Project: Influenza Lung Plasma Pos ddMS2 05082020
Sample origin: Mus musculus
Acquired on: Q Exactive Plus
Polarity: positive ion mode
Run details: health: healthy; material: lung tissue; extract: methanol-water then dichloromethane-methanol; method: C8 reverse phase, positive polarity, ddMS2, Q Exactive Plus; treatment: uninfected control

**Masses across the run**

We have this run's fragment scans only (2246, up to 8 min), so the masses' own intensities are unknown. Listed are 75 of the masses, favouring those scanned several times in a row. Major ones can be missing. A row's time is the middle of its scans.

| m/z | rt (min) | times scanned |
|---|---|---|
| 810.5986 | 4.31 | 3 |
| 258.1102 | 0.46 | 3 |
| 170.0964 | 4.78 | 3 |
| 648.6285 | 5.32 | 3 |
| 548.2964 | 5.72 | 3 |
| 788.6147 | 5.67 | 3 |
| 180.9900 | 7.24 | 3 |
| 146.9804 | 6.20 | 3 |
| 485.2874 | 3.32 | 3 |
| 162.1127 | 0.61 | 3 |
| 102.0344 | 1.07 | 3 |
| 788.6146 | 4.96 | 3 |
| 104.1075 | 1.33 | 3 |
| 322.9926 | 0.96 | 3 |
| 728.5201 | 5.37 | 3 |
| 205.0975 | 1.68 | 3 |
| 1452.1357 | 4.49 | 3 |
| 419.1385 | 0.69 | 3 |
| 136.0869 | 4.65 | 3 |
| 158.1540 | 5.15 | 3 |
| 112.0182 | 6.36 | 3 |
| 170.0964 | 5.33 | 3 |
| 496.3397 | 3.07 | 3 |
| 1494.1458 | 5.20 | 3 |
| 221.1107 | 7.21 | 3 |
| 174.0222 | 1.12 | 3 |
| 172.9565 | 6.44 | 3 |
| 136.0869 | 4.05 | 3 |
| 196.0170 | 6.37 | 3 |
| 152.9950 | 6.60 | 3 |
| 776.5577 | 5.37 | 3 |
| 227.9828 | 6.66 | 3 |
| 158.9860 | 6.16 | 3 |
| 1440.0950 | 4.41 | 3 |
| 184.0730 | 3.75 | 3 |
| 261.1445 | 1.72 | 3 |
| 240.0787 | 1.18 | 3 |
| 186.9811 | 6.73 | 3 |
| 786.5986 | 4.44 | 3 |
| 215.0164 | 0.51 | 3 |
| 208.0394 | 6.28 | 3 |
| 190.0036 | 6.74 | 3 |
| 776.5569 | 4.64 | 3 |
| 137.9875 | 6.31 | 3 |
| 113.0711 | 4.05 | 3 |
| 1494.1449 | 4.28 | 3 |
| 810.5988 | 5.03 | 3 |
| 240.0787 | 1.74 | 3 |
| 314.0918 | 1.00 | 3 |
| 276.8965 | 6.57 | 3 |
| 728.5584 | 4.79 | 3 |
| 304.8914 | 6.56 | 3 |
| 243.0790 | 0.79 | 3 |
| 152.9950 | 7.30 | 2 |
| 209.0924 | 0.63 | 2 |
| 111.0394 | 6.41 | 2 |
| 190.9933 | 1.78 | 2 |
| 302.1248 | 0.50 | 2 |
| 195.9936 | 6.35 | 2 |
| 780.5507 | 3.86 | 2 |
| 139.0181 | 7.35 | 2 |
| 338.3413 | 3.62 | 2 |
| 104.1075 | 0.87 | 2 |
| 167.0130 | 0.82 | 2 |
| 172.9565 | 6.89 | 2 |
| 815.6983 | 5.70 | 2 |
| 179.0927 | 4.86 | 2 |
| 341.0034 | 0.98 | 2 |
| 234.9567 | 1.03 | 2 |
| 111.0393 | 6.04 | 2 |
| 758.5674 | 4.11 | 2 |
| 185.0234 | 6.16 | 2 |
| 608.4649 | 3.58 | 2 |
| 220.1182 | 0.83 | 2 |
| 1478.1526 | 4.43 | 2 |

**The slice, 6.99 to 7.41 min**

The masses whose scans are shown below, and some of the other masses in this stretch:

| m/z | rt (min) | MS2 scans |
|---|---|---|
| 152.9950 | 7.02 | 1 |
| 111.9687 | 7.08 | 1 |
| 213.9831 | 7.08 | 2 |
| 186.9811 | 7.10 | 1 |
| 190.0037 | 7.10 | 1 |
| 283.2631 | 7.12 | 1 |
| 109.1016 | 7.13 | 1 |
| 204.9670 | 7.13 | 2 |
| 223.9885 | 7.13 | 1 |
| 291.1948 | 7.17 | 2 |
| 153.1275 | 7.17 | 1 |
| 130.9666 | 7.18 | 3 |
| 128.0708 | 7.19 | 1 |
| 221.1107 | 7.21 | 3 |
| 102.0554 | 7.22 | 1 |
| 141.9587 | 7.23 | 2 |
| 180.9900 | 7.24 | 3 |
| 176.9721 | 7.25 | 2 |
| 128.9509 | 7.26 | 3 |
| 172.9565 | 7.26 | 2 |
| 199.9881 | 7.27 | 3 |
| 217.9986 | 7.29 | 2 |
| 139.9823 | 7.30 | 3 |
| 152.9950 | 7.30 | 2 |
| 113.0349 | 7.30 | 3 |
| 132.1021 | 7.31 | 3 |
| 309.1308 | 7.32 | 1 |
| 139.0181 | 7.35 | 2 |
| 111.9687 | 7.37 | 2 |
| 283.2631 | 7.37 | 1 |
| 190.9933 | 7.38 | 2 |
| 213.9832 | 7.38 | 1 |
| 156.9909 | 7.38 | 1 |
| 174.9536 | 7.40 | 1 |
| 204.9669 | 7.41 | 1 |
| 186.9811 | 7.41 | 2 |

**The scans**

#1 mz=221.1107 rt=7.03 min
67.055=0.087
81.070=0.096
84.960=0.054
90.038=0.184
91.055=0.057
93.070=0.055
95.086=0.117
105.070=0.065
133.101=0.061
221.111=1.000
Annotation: [M+H]+ of C12H16N2S: Xylazine, Cc1cccc(C)c1NC1=NCCCS1.
Fragment ions: 67.055 C5H7+; 81.070 C6H9+; 90.038 C3H8NS+; 91.055 C7H7+; 93.070 C7H9+; 95.086 C7H11+; 105.070 C8H9+ (piece *c1c(C)cccc1C); 133.101 C10H13+; 221.111 precursor
Ranked candidates for C12H16N2S [M+H]+: Xylazine, Cc1cccc(C)c1NC1=NCCCS1 0.92; something else 0.08

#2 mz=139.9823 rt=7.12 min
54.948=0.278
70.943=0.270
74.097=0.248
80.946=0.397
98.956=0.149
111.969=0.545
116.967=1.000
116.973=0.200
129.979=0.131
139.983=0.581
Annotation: Likely inorganic or metal-containing ion.

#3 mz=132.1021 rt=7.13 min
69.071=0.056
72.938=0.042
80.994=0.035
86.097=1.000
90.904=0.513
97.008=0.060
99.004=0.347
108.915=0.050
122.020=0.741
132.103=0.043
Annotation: C6H14NO2+; most likely C6H13NO2 as [M+H]+. No structure assigned. Some main peaks are unassigned, so the spectrum may be mixed.

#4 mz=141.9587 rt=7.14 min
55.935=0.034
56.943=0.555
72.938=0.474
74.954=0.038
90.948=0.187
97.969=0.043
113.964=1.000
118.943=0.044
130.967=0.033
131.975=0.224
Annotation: Likely inorganic or metal-containing ion.

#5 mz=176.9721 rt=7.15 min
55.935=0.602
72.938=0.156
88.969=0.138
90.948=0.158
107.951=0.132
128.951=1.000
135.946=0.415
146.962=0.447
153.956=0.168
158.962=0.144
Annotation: Likely inorganic or metal-containing ion.

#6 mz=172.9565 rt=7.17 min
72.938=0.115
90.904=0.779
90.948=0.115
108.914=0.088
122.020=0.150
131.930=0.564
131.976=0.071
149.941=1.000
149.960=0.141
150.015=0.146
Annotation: Likely inorganic or metal-containing ion.

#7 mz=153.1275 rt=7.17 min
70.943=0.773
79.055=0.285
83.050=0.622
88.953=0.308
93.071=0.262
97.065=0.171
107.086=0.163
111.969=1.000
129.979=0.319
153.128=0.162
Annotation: C10H17O+; most likely C10H16O as [M+H]+. No structure assigned. Some main peaks are unassigned, so the spectrum may be mixed.

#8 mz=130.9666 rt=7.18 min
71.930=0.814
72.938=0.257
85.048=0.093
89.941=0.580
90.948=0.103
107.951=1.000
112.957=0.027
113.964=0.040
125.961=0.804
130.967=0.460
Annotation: Likely inorganic or metal-containing ion.

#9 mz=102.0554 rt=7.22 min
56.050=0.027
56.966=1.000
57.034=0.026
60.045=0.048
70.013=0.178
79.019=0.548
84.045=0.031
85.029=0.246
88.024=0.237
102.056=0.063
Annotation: Best ion formula, uncertain: C4H8NO2+. Some main peaks are unassigned, so the spectrum may be mixed.

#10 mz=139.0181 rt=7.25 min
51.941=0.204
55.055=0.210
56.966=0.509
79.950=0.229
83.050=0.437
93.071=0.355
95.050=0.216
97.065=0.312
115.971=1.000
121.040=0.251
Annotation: Small ions: 55.055 C4H7+. No confident formula. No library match.

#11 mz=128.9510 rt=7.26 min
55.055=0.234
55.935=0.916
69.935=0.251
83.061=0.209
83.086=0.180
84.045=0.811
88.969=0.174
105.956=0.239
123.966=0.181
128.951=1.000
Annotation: Best ion formula, uncertain: C2H3Cl2O2+. Some main peaks are unassigned, so the spectrum may be mixed.

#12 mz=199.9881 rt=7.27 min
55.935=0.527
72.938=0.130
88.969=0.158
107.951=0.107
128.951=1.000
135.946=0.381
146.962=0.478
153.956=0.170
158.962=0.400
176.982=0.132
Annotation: Likely inorganic or metal-containing ion.

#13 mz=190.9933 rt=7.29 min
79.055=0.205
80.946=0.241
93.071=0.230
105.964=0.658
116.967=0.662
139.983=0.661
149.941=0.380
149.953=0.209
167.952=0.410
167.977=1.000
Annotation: Likely inorganic or metal-containing ion.

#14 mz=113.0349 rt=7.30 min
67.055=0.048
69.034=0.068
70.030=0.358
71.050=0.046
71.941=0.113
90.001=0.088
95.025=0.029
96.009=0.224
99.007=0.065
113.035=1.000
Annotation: Likely Uracil, O=c1cc[nH]c(=O)[nH]1 (C4H4N2O2, [M+H]+).
Fragment ions: 70.030 C3H4NO+; 95.025 C4H3N2O+; 96.009 C4H2NO2+; 113.035 precursor
Ranked candidates for C4H4N2O2 [M+H]+: Uracil, O=c1cc[nH]c(=O)[nH]1 0.73; something else 0.27

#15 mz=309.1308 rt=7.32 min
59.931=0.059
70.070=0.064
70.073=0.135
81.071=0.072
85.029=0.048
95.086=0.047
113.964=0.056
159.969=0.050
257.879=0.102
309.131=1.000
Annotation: Best ion formula, uncertain: C14H22NaO6+. This ion alone may not settle the call.

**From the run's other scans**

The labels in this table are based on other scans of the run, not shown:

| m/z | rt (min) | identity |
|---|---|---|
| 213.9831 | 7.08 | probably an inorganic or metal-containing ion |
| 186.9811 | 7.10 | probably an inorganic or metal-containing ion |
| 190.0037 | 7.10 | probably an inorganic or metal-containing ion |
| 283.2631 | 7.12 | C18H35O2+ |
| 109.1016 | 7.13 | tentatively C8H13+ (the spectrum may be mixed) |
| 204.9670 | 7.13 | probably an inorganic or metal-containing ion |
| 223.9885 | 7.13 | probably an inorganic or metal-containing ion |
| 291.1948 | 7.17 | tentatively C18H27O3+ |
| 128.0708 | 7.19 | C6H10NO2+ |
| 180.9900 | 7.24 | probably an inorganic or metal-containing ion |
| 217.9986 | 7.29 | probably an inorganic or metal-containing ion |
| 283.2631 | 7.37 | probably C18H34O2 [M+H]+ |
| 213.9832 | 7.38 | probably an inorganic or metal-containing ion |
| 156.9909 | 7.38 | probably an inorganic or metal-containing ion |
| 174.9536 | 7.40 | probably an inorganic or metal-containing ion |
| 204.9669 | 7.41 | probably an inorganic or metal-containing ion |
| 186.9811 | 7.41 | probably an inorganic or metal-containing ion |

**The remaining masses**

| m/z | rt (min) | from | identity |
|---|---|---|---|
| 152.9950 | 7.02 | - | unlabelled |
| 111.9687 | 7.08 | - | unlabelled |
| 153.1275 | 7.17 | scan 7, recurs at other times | probably C10H16O [M+H]+ (the spectrum may be mixed) (perhaps background, or a peak's tail) |
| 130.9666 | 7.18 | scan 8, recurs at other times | probably an inorganic or metal-containing ion (perhaps background, or a peak's tail) |
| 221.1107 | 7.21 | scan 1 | Xylazine, C12H16N2S [M+H]+ |
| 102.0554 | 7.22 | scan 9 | tentatively C4H8NO2+ (the spectrum may be mixed) |
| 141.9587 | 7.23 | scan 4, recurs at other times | probably an inorganic or metal-containing ion (perhaps background, or a peak's tail) |
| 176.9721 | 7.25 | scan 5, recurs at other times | probably an inorganic or metal-containing ion (perhaps background, or a peak's tail) |
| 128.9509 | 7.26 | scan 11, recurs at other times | tentatively C2H3Cl2O2+ (the spectrum may be mixed) (perhaps background, or a peak's tail) |
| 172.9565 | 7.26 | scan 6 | probably an inorganic or metal-containing ion |
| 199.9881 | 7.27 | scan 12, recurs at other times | probably an inorganic or metal-containing ion (perhaps background, or a peak's tail) |
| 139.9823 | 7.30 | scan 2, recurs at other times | probably an inorganic or metal-containing ion (perhaps background, or a peak's tail) |
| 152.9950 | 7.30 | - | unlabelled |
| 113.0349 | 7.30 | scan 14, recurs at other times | likely Uracil, C4H4N2O2 [M+H]+ (perhaps background, or a peak's tail) |
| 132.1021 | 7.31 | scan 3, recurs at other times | probably C6H13NO2 [M+H]+ (the spectrum may be mixed) (perhaps background, or a peak's tail) |
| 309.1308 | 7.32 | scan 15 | tentatively C14H22NaO6+ |
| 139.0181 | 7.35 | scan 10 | unlabelled |
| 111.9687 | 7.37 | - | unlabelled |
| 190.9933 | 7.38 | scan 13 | probably an inorganic or metal-containing ion |